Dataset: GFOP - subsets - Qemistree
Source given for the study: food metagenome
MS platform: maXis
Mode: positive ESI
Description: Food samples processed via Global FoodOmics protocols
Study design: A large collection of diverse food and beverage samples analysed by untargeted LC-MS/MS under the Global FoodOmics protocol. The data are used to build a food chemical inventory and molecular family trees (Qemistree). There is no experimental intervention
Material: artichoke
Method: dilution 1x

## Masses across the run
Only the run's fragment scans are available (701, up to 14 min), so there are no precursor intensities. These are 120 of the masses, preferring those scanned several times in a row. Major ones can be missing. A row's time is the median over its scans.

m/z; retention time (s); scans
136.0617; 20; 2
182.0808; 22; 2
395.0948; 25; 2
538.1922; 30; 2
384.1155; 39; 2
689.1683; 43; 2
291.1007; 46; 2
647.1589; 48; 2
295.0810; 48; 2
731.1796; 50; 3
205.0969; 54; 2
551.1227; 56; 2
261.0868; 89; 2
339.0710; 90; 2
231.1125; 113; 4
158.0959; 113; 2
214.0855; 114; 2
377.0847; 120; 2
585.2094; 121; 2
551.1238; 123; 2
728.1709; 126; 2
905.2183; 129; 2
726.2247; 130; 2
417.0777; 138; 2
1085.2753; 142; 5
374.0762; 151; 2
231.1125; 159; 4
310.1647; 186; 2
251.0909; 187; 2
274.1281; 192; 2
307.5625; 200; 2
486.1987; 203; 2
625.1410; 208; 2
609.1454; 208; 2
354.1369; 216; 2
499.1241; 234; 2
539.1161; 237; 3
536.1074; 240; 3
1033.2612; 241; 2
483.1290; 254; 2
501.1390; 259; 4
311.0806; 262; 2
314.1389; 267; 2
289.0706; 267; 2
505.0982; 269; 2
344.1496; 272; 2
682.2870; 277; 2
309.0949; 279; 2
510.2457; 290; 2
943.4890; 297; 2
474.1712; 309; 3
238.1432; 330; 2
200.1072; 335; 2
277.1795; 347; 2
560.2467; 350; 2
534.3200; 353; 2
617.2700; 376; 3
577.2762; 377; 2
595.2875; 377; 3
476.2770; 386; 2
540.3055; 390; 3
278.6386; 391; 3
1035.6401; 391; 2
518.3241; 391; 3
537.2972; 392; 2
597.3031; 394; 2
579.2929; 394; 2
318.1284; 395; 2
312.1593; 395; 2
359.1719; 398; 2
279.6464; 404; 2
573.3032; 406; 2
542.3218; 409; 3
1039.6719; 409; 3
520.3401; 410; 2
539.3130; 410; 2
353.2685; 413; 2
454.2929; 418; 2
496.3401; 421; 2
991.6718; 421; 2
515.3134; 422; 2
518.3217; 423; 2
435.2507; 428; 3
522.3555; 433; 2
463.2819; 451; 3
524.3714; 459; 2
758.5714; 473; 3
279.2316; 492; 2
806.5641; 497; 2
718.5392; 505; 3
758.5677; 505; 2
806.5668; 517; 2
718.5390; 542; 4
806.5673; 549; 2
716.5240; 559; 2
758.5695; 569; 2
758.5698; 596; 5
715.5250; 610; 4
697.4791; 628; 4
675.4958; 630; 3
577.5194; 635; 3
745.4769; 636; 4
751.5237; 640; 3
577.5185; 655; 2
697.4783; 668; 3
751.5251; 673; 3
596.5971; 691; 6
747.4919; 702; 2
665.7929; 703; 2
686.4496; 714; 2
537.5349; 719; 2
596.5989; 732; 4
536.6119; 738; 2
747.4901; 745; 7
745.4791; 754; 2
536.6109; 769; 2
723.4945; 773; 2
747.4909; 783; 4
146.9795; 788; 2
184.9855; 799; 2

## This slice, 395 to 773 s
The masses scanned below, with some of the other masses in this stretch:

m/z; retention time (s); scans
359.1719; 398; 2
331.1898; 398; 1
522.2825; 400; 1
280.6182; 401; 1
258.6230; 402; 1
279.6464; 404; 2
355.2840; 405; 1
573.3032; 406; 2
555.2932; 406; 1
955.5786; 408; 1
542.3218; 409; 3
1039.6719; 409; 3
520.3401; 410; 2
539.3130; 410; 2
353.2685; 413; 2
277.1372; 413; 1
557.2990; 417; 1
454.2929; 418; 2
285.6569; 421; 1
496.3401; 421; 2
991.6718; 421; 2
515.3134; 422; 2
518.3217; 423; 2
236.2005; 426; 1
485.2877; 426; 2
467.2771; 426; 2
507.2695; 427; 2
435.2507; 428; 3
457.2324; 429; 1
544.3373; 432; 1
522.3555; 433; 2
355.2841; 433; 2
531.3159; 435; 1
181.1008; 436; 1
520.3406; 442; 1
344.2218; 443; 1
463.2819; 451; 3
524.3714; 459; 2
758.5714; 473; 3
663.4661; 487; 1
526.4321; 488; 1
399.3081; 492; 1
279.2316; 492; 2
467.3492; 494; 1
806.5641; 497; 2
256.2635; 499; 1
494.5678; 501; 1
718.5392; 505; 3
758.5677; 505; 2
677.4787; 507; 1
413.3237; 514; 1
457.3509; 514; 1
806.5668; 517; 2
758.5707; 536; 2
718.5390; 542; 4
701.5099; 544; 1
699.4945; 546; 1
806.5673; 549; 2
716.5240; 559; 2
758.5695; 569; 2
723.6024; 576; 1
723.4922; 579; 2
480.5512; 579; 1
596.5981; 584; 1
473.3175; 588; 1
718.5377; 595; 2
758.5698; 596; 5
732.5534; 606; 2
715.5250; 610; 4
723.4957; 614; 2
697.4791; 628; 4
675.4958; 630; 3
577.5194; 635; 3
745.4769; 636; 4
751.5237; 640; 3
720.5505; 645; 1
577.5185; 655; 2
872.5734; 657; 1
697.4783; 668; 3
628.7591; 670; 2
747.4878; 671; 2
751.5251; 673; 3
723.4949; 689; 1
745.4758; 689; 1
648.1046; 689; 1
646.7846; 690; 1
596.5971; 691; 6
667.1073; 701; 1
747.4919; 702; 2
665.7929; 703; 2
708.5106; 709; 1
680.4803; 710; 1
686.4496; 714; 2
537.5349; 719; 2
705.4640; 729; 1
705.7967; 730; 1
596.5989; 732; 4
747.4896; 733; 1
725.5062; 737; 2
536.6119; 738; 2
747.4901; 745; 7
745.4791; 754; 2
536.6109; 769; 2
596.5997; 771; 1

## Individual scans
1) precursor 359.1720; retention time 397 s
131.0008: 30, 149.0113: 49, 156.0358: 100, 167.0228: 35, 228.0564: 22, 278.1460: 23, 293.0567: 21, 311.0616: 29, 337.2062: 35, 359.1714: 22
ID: Unassigned.

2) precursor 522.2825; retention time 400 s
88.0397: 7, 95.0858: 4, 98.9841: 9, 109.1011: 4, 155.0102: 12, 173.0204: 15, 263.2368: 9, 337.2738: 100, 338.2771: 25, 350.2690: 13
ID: Likely the lipid LPS 18:2 (C24H44NO9P, [M+H]+). (p = 0.72).
Peak formulas, by exact mass:
  88.0397 C3H6NO2+
  98.9841 H4O4P+
  155.0102 C3H8O5P+
  173.0204 C3H10O6P+
  263.2368 C18H31O+
  337.2738 C21H37O3+
  350.2690 C21H36NO3+

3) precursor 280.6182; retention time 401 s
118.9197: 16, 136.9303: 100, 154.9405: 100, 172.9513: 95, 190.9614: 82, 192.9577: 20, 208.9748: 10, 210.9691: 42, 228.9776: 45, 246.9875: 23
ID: Reads as inorganic or metal-containing ion. (p = 0.80)

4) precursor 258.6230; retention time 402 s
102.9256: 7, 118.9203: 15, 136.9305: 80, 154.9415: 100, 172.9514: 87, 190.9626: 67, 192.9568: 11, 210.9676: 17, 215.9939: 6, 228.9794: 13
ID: Reads as inorganic or metal-containing ion. (p = 0.80)

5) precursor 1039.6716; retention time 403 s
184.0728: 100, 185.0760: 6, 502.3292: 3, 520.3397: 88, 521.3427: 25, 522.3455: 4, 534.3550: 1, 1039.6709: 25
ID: Ion formula probably C52H101N2O14P2+.

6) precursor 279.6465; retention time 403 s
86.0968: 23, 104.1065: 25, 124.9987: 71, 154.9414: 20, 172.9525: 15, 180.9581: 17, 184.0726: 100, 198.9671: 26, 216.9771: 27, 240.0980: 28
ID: Unassigned.

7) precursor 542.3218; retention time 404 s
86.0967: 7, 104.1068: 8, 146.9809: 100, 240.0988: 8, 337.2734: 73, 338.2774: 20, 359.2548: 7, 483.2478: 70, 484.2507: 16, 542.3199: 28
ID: C26H50NNaO7P+; most likely C26H50NO7P as [M+Na]+. No structure assigned. (p = 0.99). Likely class: Glycerophospholipids.
Peak formulas, by exact mass:
  86.0967 C5H12N+
  104.1068 C5H14NO+
  146.9809 C2H5NaO4P+
  337.2734 C21H37O3+
  359.2548 C21H36NaO3+
  483.2478 C23H41NaO7P+ (loss of C3H9N)

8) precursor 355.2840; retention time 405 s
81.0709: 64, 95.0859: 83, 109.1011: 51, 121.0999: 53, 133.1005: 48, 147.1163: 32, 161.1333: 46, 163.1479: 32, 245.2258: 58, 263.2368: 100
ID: C21H39O4+; most likely C21H38O4 as [M+H]+. No structure assigned. (p = 0.93).
Peak formulas, by exact mass:
  95.0859 C7H11+
  109.1011 C8H13+
  121.0999 C9H13+
  133.1005 C10H13+
  147.1163 C11H15+
  163.1479 C12H19+
  245.2258 C18H29+
  263.2368 C18H31O+ (loss of C3H8O3)

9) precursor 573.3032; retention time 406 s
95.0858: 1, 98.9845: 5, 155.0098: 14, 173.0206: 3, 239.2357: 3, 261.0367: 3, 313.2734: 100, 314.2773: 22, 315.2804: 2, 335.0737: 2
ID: Likely the lipid LPI 16:0 (C25H49O12P, [M+H]+). (p = 0.90).
Peak formulas, by exact mass:
  98.9845 H4O4P+
  155.0098 C3H8O5P+
  313.2734 C19H37O3+

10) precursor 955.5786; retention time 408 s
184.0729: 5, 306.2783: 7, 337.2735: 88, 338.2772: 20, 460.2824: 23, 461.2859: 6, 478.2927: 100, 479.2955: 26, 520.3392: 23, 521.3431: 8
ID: Ion formula probably C46H89N2O14P2+. (p = 0.82). Likely class: Glycerophospholipids.
Peak formulas, by exact mass:
  184.0729 C5H15NO4P+
  306.2783 C20H36NO+
  337.2735 C21H37O3+

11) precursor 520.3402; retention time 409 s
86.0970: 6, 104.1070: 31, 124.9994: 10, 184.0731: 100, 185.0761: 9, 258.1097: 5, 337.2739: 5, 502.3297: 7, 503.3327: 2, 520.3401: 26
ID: Comes out with scan 7, and the two masses fit one molecule, C26H50NO7P, as [M+Na]+ there and [M+H]+ here. LPC 18:2, C26H50NO7P, [M+H]+; lysophosphatidylcholine by its class-specific fragments. Double-bond position and branching are not determined.
Peak formulas, by exact mass:
  86.0970 C5H12N+
  104.1070 C5H14NO+
  124.9994 C2H6O4P+
  184.0731 C5H15NO4P+
  258.1097 C8H21NO6P+
  337.2739 C21H37O3+
  502.3297 C26H49NO6P+ (loss of H2O)
  520.3401 precursor

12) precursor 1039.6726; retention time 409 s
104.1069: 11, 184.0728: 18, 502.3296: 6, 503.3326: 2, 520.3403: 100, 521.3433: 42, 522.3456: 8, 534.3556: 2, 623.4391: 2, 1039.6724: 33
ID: Elutes with scan 11, and together they fit one molecule, C26H50NO7P, as [M+H]+ there and [2M+H]+ here. The ion is then C52H101N2O14P2+.

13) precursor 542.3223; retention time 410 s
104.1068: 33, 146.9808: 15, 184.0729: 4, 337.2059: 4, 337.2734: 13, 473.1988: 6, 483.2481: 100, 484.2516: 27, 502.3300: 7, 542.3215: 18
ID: Elutes with scan 11, and the two masses fit one molecule, C26H50NO7P, as [M+H]+ there and [M+Na]+ here. So this ion is probably C26H50NNaO7P+.
Peak formulas, by exact mass:
  104.1068 C5H14NO+
  146.9808 C2H5NaO4P+
  337.2734 C21H37O3+
  483.2481 C23H41NaO7P+ (loss of C3H9N)
  502.3300 C26H49NO6P+ (loss of HNaO)

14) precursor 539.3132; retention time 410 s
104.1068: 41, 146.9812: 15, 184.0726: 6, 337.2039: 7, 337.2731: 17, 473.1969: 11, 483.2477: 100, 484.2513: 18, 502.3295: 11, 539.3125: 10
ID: Precursor loses C4H8 to 483.2477. By mass alone: 104.1068 C5H14NO+. Commonly read as 104.1068 (choline), though other structures fit.

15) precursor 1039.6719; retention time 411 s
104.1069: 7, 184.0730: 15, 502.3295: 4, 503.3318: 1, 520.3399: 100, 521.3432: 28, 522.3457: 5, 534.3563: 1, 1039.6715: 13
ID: Appears at about the same time as scan 11, and the two masses fit one molecule, C26H50NO7P, as [M+H]+ there and [2M+H]+ here. So this ion is probably C52H101N2O14P2+.

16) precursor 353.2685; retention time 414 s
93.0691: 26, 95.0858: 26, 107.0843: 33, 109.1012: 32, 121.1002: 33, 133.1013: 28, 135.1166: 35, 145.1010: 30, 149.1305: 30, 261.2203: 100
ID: C21H37O4+; most likely C21H36O4 as [M+H]+. No structure assigned. (p = 0.97).
Peak formulas, by exact mass:
  93.0691 C7H9+
  95.0858 C7H11+
  107.0843 C8H11+
  109.1012 C8H13+
  121.1002 C9H13+
  133.1013 C10H13+
  135.1166 C10H15+
  145.1010 C11H13+
  261.2203 C18H29O+ (loss of C3H8O3)

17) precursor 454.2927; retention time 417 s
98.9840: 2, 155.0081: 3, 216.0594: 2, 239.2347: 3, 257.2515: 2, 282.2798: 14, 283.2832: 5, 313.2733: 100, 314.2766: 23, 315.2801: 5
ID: Fragments are those of a lysophosphatidylethanolamine. Mass fits LPE 16:0, C21H44NO7P, as [M+H]+.
Peak formulas, by exact mass:
  282.2798 C18H36NO+
  313.2733 C19H37O3+

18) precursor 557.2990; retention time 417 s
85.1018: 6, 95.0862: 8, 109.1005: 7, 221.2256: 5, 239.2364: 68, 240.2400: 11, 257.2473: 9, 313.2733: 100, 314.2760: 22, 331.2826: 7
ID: Tentatively the lipid SQMG 16:0 (C25H48O11S, [M+H]+). (p = 0.66).
Peak formulas, by exact mass:
  85.1018 C6H13+
  95.0862 C7H11+
  109.1005 C8H13+
  221.2256 C16H29+
  239.2364 C16H31O+
  257.2473 C16H33O2+
  313.2733 C19H37O3+
  331.2826 C19H39O4+

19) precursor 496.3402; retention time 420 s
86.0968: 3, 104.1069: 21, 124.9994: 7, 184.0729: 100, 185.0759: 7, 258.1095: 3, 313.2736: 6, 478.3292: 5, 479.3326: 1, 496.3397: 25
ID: Level 3: LPC 16:0 | C24H50NO7P | [M+H]+.
Peak formulas, by exact mass:
  104.1069 C5H14NO+
  124.9994 C2H6O4P+
  184.0729 C5H15NO4P+
  313.2736 C19H37O3+
  478.3292 C24H49NO6P+ (loss of H2O)
  496.3397 precursor

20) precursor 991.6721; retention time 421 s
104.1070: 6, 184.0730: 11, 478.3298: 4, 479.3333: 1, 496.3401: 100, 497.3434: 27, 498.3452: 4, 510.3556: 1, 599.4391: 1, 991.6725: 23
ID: Comes out with scan 19, and together they fit one molecule, C24H50NO7P, as [M+H]+ there and [2M+H]+ here. So this ion is probably C48H101N2O14P2+.
Peak formulas, by exact mass:
  104.1070 C5H14NO+
  184.0730 C5H15NO4P+
  991.6725 precursor

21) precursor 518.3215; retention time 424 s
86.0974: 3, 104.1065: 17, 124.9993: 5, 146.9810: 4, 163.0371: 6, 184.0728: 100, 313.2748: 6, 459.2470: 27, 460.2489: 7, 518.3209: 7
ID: Comes out with scan 19, and together they fit one molecule, C24H50NO7P, as [M+H]+ there and [M+Na]+ here. That would make the ion C24H50NNaO7P+.
Peak formulas, by exact mass:
  104.1065 C5H14NO+
  146.9810 C2H5NaO4P+
  313.2748 C19H37O3+
  459.2470 C21H41NaO7P+ (loss of C3H9N)
  518.3209 precursor

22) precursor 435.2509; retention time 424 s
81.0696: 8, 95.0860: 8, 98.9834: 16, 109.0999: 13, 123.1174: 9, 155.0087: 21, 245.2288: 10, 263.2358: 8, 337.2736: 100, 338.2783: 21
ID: Tentatively the lipid LPA 18:2 (C21H39O7P, [M+H]+). (p = 0.57).
Peak formulas, by exact mass:
  81.0696 C6H9+
  95.0860 C7H11+
  98.9834 H4O4P+
  123.1174 C9H15+
  263.2358 C18H31O+
  337.2736 C21H37O3+ (loss of H3PO4)

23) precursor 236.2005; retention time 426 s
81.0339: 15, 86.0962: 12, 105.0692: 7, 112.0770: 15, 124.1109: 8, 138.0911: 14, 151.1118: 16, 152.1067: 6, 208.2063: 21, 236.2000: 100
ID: Likely the lipid FA 10:2 amide of piperidine (C15H25NO, [M+H]+). (p = 0.74).
Peak formulas, by exact mass:
  81.0339 C5H5O+
  86.0962 C5H12N+
  105.0692 C8H9+
  124.1109 C8H14N+
  138.0911 C8H12NO+ (loss of C7H14)
  151.1118 C10H15O+ (loss of C5H11N)
  152.1067 C9H14NO+ (loss of C6H12)
  208.2063 C14H26N+ (loss of CO)
  236.2000 precursor

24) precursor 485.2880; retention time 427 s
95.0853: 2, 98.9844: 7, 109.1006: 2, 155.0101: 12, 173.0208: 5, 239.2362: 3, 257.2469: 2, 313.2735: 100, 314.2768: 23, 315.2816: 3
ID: Lipid LPG 16:0 (C22H45O9P, [M+H]+), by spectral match.
Peak formulas, by exact mass:
  109.1006 C8H13+
  155.0101 C3H8O5P+
  173.0208 C3H10O6P+
  239.2362 C16H31O+
  257.2469 C16H33O2+
  313.2735 C19H37O3+

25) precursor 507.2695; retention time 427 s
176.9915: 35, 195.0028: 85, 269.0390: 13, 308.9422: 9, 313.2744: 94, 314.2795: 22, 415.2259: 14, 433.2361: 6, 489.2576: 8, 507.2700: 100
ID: Comes out with scan 24, and the two masses fit one molecule, C22H45O9P, as [M+H]+ there and [M+Na]+ here. Likely the lipid LPG 16:0 (C22H45O9P, [M+Na]+). (p = 0.90).
Peak formulas, by exact mass:
  176.9915 C3H7NaO5P+
  195.0028 C3H9NaO6P+
  313.2744 C19H37O3+
  433.2361 C21H38O7P+
  489.2576 C22H43NaO8P+ (loss of H2O)
  507.2700 precursor

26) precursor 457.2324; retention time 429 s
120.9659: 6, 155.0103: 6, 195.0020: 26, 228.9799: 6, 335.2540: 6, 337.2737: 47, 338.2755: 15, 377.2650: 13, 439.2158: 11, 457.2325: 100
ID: Comes out with scan 22, and together they fit one molecule, C21H39O7P, as [M+H]+ there and [M+Na]+ here. So this ion is probably C21H39NaO7P+.

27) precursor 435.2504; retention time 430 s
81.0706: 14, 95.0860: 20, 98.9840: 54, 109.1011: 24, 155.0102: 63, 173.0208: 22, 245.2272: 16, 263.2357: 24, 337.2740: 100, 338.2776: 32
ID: Tentatively the lipid LPA 18:2 (C21H39O7P, [M+H]+). (p = 0.58).
Peak formulas, by exact mass:
  81.0706 C6H9+
  95.0860 C7H11+
  98.9840 H4O4P+
  109.1011 C8H13+
  155.0102 C3H8O5P+
  173.0208 C3H10O6P+
  245.2272 C18H29+
  263.2357 C18H31O+
  337.2740 C21H37O3+ (loss of H3PO4)

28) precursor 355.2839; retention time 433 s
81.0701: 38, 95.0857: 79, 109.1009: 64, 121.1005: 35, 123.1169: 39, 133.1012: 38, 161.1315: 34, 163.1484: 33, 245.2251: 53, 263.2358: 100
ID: C21H39O4+; most likely C21H38O4 as [M+H]+. No structure assigned. (p = 0.95).
Peak formulas, by exact mass:
  81.0701 C6H9+
  95.0857 C7H11+
  109.1009 C8H13+
  121.1005 C9H13+
  123.1169 C9H15+
  133.1012 C10H13+
  161.1315 C12H17+
  163.1484 C12H19+
  245.2251 C18H29+
  263.2358 C18H31O+ (loss of C3H8O3)

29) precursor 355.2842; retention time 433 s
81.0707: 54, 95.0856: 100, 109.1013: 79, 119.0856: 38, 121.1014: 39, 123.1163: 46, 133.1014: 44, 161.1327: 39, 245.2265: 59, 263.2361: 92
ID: C21H39O4+; most likely C21H38O4 as [M+H]+. No structure assigned. (p = 0.95).
Peak formulas, by exact mass:
  95.0856 C7H11+
  109.1013 C8H13+
  119.0856 C9H11+
  121.1014 C9H13+
  123.1163 C9H15+
  133.1014 C10H13+
  161.1327 C12H17+
  245.2265 C18H29+
  263.2361 C18H31O+ (loss of C3H8O3)

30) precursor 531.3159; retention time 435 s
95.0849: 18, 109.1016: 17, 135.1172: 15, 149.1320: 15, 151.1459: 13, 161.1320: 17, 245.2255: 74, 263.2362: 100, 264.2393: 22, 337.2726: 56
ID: C27H47O10+; most likely C27H46O10 as [M+H]+. No structure assigned. (p = 0.82). Likely class: Fatty Acyls.
Peak formulas, by exact mass:
  95.0849 C7H11+
  109.1016 C8H13+
  135.1172 C10H15+
  149.1320 C11H17+
  161.1320 C12H17+
  245.2255 C18H29+
  263.2362 C18H31O+
  337.2726 C21H37O3+
Chance of each structure for C27H46O10 [M+H]+:
  CCCCCC=CCC=CCCCCCCCC(=O)OCC(O)COC1OC(C(=O)O)C(O)C(O)C1O, p=0.26
  none of these, p=0.74

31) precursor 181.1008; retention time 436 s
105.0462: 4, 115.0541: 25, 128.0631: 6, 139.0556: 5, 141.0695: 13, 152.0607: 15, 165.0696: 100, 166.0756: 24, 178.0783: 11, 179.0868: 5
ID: Ion formula probably C14H13+. This spectrum alone may not be enough to confirm it. (p = 0.84).
Peak formulas, by exact mass:
  115.0541 C9H7+ (loss of C5H6)
  141.0695 C11H9+ (loss of C3H4)
  165.0696 C13H9+ (loss of CH4)

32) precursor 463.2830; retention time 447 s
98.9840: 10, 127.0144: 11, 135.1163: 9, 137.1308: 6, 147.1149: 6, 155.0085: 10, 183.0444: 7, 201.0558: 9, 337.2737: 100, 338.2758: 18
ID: Tentatively CCCCCC=CCC=CCCCCCCCC(=O)OCC(O)COP(=O)(O)OCC or a related isomer (C23H43O7P, [M+H]+). (p = 0.52).
Peak formulas, by exact mass:
  98.9840 H4O4P+
  127.0144 C2H8O4P+
  135.1163 C10H15+
  183.0444 C12H7O2+
  337.2737 C21H37O3+
Chance of each structure for C23H43O7P [M+H]+:
  CCCCCC=CCC=CCCCCCCCC(=O)OCC(O)COP(=O)(O)OCC, p=0.41
  CCCCCC=CCC=CCCCCCCCC(=O)OC(CO)COP(=O)(O)OCC (in silico), p=0.05
  none of these, p=0.54

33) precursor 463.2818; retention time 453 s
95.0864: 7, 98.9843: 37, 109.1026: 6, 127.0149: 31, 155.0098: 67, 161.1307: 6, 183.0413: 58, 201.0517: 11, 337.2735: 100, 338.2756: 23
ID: Tentatively CCCCCC=CCC=CCCCCCCCC(=O)OCC(O)COP(=O)(O)OCC or a related isomer (C23H43O7P, [M+H]+). (p = 0.52).
Peak formulas, by exact mass:
  98.9843 H4O4P+
  127.0149 C2H8O4P+
  155.0098 C3H8O5P+
  183.0413 C5H12O5P+
  201.0517 C5H14O6P+
  337.2735 C21H37O3+
Chance of each structure for C23H43O7P [M+H]+:
  CCCCCC=CCC=CCCCCCCCC(=O)OCC(O)COP(=O)(O)OCC, p=0.41
  CCCCCC=CCC=CCCCCCCCC(=O)OC(CO)COP(=O)(O)OCC (in silico), p=0.05
  none of these, p=0.54

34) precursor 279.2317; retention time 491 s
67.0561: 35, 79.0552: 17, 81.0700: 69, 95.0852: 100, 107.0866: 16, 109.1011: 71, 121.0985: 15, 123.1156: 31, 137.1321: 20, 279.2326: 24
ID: Likely the lipid FA 18:3 (C18H30O2, [M+H]+). (p = 0.81).
Peak formulas, by exact mass:
  81.0700 C6H9+
  95.0852 C7H11+
  109.1011 C8H13+
  123.1156 C9H15+
  137.1321 C10H17+
  279.2326 precursor

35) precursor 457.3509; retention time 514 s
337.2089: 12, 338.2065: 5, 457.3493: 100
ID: Ion formula probably C24H50NaO6+. This ion alone may not settle the call.

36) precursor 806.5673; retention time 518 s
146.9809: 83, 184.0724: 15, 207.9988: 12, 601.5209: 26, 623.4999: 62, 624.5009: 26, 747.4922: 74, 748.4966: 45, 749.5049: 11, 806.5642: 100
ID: Ion formula probably C44H82NNaO8P+. (p = 0.74). Likely class: Glycerophospholipids.
Peak formulas, by exact mass:
  146.9809 C2H5NaO4P+
  207.9988 C3H8NNaO6P+
  747.4922 C41H73NaO8P+ (loss of C3H9N)
  748.4966 C41H74NaO8P+•
  749.5049 C41H75NaO8P+ (loss of C3H7N)
  806.5642 precursor

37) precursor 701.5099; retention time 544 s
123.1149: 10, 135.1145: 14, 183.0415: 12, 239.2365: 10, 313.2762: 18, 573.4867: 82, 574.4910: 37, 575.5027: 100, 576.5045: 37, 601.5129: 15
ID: Tentatively 1-palmitoyl-2-linoleoyl-glycero-3-phosphoethanol, CCCCCC=CCC=CCCCCCCCC(=O)OC(COC(=O)CCCCCCCCCCCCCCC)COP(=O)(O)OCC or a related isomer (C39H73O8P, [M+H]+). (p = 0.54).
Peak formulas, by exact mass:
  183.0415 C5H12O5P+
  239.2365 C16H31O+
  573.4867 C37H65O4+
  575.5027 C37H67O4+

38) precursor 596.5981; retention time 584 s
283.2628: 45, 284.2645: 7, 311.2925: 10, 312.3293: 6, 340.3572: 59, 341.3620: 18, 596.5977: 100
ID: Ion formula probably C38H78NO3+. (p = 0.59).
Peak formulas, by exact mass:
  283.2628 C18H35O2+
  311.2925 C20H39O2+
  340.3572 C22H46NO+
  596.5977 precursor

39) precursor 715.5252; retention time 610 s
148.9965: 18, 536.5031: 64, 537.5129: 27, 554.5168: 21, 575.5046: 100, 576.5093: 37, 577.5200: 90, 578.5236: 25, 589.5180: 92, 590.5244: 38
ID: Ion formula probably C40H76O8P+. This ion alone may not settle the call. (p = 0.75).
Peak formulas, by exact mass:
  575.5046 C37H67O4+
  577.5200 C37H69O4+
  589.5180 C38H69O4+

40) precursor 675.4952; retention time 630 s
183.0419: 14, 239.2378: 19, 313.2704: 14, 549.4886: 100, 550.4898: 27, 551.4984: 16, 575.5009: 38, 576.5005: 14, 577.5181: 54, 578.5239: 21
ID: Tentatively CCCCCCCCCC=CCCCCCCCC(=O)OC(COC(=O)CCCCCCCCCCCC)COP(=O)(O)OCC or a related isomer (C37H71O8P, [M+H]+). (p = 0.53).
Peak formulas, by exact mass:
  183.0419 C5H12O5P+
  239.2378 C16H31O+
  549.4886 C35H65O4+
  575.5009 C37H67O4+
  577.5181 C37H69O4+ (loss of H3PO4)

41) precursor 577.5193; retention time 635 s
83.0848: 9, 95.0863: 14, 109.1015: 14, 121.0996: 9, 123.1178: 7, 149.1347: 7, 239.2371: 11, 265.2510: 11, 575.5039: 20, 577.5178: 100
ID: Composition C37H69O4+; not identified further. (p = 0.99). Likely class: Glycerolipids.
Peak formulas, by exact mass:
  83.0848 C6H11+
  95.0863 C7H11+
  109.1015 C8H13+
  239.2371 C16H31O+
  265.2510 C18H33O+
  577.5178 precursor

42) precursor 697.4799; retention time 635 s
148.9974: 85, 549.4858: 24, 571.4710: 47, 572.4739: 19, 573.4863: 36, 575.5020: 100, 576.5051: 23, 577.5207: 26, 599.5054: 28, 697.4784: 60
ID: Appears at about the same time as scan 40, and the two masses fit one molecule, C37H71O8P, as [M+H]+ there and [M+Na]+ here. That would make the ion C37H71NaO8P+.
Peak formulas, by exact mass:
  148.9974 C2H7NaO4P+
  571.4710 C35H64NaO4+
  573.4863 C35H66NaO4+
  575.5020 C35H68NaO4+
  697.4784 precursor

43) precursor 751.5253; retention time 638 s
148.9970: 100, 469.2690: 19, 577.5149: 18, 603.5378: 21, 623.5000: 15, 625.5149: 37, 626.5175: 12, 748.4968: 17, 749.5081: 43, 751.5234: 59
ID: C41H77NaO8P+; most likely C41H77O8P as [M+Na]+. No structure assigned. (p = 0.97).
Peak formulas, by exact mass:
  148.9970 C2H7NaO4P+
  751.5234 precursor

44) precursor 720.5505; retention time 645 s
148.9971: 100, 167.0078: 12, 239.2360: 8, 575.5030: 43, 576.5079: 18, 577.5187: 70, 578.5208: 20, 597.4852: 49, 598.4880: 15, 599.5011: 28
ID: Composition C39H79NO8P+; not identified further. (p = 0.96).
Peak formulas, by exact mass:
  239.2360 C16H31O+
  575.5030 C37H67O4+
  577.5187 C37H69O4+
  597.4852 C32H70O7P+

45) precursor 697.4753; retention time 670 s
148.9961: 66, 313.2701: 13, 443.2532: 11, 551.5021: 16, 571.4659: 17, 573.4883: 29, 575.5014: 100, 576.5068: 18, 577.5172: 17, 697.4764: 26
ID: [M+Na]+ of C37H71O8P; probably CCCCCCC=CCCCCCCCC(=O)OC(COC(=O)CCCCCCCCCCCCCCC)COP(=O)(O)OCC or a near isomer. (p = 0.86). Likely class: Glycerophospholipids. This scan alone may not settle the call.
Peak formulas, by exact mass:
  148.9961 C2H7NaO4P+
  571.4659 C35H64NaO4+
  575.5014 C35H68NaO4+
  577.5172 C35H70NaO4+
  697.4764 precursor
Chance of each structure for C37H71O8P [M+Na]+:
  CCCCCCC=CCCCCCCCC(=O)OC(COC(=O)CCCCCCCCCCCCCCC)COP(=O)(O)OCC, p=0.39
  CCCCCCCCC=CCCCCCCCC(=O)OC(COC(=O)CCCCCCCCCCCCC)COP(=O)(O)OCC, p=0.05
  CCCCC=CCCCCCCCC(=O)OC(COC(=O)CCCCCCCCCCCCCCCCC)COP(=O)(O)OCC, p=0.04
  CCCCCC=CCCCCCCCC(=O)OC(COC(=O)CCCCCCCCCCCCCCCC)COP(=O)(O)OCC, p=0.03
  none of these, p=0.49

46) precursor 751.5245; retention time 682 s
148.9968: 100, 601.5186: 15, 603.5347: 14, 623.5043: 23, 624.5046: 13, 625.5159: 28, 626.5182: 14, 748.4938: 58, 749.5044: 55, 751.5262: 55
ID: C41H77NaO8P+; most likely C41H77O8P as [M+Na]+. No structure assigned. (p = 0.96).
Peak formulas, by exact mass:
  148.9968 C2H7NaO4P+
  603.5347 C39H71O4+
  751.5262 precursor

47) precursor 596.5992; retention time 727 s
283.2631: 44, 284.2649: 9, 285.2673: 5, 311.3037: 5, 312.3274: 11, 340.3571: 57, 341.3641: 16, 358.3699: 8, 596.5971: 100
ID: Ion formula probably C38H78NO3+. (p = 0.59).
Peak formulas, by exact mass:
  283.2631 C18H35O2+
  340.3571 C22H46NO+
  596.5971 precursor

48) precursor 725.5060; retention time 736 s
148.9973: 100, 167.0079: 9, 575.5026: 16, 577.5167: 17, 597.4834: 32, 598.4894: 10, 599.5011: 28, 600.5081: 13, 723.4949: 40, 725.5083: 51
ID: C39H75NaO8P+; most likely C39H75O8P as [M+Na]+. No structure assigned. (p = 0.97).
Peak formulas, by exact mass:
  148.9973 C2H7NaO4P+
  167.0079 C2H9NaO5P+
  599.5011 C37H68NaO4+
  725.5083 precursor

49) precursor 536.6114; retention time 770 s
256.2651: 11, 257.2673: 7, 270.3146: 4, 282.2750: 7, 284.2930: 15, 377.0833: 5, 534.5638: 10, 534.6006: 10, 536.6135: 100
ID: Ion formula probably C37H78N+.

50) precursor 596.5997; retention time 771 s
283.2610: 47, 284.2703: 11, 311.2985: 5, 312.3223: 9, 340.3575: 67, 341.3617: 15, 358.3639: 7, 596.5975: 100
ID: Ion formula probably C38H78NO3+. (p = 0.59).
Peak formulas, by exact mass:
  283.2610 C18H35O2+
  340.3575 C22H46NO+
  596.5975 precursor

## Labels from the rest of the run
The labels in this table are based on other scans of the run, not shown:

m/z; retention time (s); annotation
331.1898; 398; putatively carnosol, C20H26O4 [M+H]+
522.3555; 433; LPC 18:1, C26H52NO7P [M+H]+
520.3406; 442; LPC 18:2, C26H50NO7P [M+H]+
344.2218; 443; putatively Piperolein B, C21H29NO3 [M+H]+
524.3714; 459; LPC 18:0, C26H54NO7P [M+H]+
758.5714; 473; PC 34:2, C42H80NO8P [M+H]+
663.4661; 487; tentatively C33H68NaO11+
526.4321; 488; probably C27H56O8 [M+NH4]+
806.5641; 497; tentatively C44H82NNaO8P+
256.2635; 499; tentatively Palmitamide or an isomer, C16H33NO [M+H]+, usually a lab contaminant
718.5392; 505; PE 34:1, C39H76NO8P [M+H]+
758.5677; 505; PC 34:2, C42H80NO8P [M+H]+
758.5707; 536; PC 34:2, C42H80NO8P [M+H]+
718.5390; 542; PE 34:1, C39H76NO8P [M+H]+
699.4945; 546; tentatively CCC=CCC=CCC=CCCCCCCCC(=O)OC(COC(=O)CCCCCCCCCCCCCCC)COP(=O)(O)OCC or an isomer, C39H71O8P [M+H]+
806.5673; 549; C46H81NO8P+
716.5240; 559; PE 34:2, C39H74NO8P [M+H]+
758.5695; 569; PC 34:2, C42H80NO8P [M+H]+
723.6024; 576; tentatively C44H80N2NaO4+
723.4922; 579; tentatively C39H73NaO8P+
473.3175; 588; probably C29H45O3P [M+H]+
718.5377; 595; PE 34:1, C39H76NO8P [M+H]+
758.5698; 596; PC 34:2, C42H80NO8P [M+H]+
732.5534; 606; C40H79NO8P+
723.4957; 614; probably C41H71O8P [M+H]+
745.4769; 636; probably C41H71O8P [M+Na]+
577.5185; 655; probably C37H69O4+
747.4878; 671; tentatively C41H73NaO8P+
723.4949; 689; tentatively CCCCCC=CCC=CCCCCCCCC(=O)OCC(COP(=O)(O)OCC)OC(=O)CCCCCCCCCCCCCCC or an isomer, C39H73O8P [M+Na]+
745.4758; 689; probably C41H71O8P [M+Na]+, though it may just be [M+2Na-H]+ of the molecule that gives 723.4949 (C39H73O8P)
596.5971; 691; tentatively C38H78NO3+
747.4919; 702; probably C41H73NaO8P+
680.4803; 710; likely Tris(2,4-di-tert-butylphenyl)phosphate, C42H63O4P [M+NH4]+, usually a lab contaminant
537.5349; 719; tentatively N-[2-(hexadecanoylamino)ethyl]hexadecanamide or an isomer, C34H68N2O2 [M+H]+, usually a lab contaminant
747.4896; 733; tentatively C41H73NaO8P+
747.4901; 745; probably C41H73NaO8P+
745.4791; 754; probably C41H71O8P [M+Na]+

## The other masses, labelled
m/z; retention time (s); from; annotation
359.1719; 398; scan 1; unassigned
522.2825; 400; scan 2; likely LPS 18:2, C24H44NO9P [M+H]+
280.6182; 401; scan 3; probably an inorganic or metal-containing ion
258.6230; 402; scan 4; probably an inorganic or metal-containing ion
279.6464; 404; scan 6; unassigned
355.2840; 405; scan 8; probably C21H38O4 [M+H]+
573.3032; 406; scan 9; likely LPI 16:0, C25H49O12P [M+H]+
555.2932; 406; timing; probably [M+H-H2O]+ of the molecule that gives 573.3032 (likely LPI 16:0)
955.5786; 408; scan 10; tentatively C46H89N2O14P2+
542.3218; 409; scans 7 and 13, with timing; probably [M+Na]+ of the molecule that gives 520.3401 (LPC 18:2)
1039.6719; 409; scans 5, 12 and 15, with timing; probably [2M+H]+ of the molecule that gives 520.3401 (LPC 18:2)
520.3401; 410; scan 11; LPC 18:2, C26H50NO7P [M+H]+
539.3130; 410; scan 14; unassigned
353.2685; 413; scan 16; probably C21H36O4 [M+H]+
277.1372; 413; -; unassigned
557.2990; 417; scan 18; tentatively SQMG 16:0, C25H48O11S [M+H]+
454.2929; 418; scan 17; LPE 16:0, C21H44NO7P [M+H]+
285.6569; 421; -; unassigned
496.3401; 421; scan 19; LPC 16:0, C24H50NO7P [M+H]+
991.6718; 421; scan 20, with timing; probably [2M+H]+ of the molecule that gives 496.3401 (LPC 16:0)
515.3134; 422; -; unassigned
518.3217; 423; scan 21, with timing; probably [M+Na]+ of the molecule that gives 496.3401 (LPC 16:0)
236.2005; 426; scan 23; likely FA 10:2 amide of piperidine, C15H25NO [M+H]+
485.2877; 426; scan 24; putatively LPG 16:0, C22H45O9P [M+H]+
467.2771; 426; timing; probably [M+H-H2O]+ of the molecule that gives 485.2877 (putatively LPG 16:0)
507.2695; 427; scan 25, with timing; probably [M+Na]+ of the molecule that gives 485.2877 (putatively LPG 16:0)
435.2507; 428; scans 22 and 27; tentatively LPA 18:2, C21H39O7P [M+H]+
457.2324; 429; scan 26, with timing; probably [M+Na]+ of the molecule that gives 435.2507 (tentatively LPA 18:2)
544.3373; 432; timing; probably [M+Na]+ of the molecule that gives 522.3555 (LPC 18:1)
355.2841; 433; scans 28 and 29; probably C21H38O4 [M+H]+
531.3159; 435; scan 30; probably C27H46O10 [M+H]+
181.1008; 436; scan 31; tentatively C14H13+
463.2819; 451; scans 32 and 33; tentatively CCCCCC=CCC=CCCCCCCCC(=O)OCC(O)COP(=O)(O)OCC or an isomer, C23H43O7P [M+H]+
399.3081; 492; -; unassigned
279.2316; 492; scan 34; likely FA 18:3, C18H30O2 [M+H]+
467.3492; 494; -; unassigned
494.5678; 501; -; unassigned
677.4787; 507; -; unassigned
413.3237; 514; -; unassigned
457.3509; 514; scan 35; tentatively C24H50NaO6+
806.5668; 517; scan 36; tentatively C44H82NNaO8P+
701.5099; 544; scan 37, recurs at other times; tentatively 1-palmitoyl-2-linoleoyl-glycero-3-phosphoethanol or an isomer, C39H73O8P [M+H]+ (perhaps background, or a peak's tail)
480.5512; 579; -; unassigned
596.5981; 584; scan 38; tentatively C38H78NO3+
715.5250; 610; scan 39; tentatively C40H76O8P+
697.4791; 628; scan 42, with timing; probably [M+Na]+ of the molecule that gives 675.4958 (C37H71O8P)
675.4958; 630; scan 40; tentatively CCCCCCCCCC=CCCCCCCCC(=O)OC(COC(=O)CCCCCCCCCCCC)COP(=O)(O)OCC or an isomer, C37H71O8P [M+H]+
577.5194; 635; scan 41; C37H69O4+
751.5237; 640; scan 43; probably C41H77O8P [M+Na]+
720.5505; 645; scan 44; C39H79NO8P+
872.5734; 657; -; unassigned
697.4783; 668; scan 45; likely CCCCCCC=CCCCCCCCC(=O)OC(COC(=O)CCCCCCCCCCCCCCC)COP(=O)(O)OCC or an isomer, C37H71O8P [M+Na]+
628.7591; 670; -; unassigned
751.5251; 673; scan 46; probably C41H77O8P [M+Na]+
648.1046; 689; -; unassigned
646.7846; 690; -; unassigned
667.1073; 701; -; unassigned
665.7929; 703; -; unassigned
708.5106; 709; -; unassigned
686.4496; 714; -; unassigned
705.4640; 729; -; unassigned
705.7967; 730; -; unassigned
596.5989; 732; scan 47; tentatively C38H78NO3+
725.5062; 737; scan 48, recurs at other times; probably C39H75O8P [M+Na]+ (perhaps background, or a peak's tail)
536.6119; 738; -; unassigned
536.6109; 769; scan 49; tentatively C37H78N+
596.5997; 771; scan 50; tentatively C38H78NO3+

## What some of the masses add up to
- At 406 s, 2 masses probably come from one molecule, likely LPI 16:0 (C25H49O12P): 573.3032 [M+H]+ and 555.2932 [M+H-H2O]+.
- At 410 s, 3 masses probably come from one molecule, LPC 18:2 (C26H50NO7P): 520.3401 [M+H]+, 542.3218 [M+Na]+ and 1039.6719 [2M+H]+.
- At 421 s, 3 masses probably come from one molecule, LPC 16:0 (C24H50NO7P): 496.3401 [M+H]+, 518.3217 [M+Na]+ and 991.6718 [2M+H]+.
- At 426 s, 3 masses probably come from one molecule, putatively LPG 16:0 (C22H45O9P): 485.2877 [M+H]+, 507.2695 [M+Na]+ and 467.2771 [M+H-H2O]+.
- At 428 s, 2 masses probably come from one molecule, tentatively LPA 18:2 (C21H39O7P): 435.2507 [M+H]+ and 457.2324 [M+Na]+.
- At 433 s, 2 masses probably come from one molecule, LPC 18:1 (C26H52NO7P): 522.3555 [M+H]+ and 544.3373 [M+Na]+.
- At 630 s, 2 masses probably come from one molecule, tentatively CCCCCCCCCC=CCCCCCCCC(=O)OC(COC(=O)CCCCCCCCCCCC)COP(=O)(O)OCC or an isomer (C37H71O8P): 675.4958 [M+H]+ and 697.4791 [M+Na]+.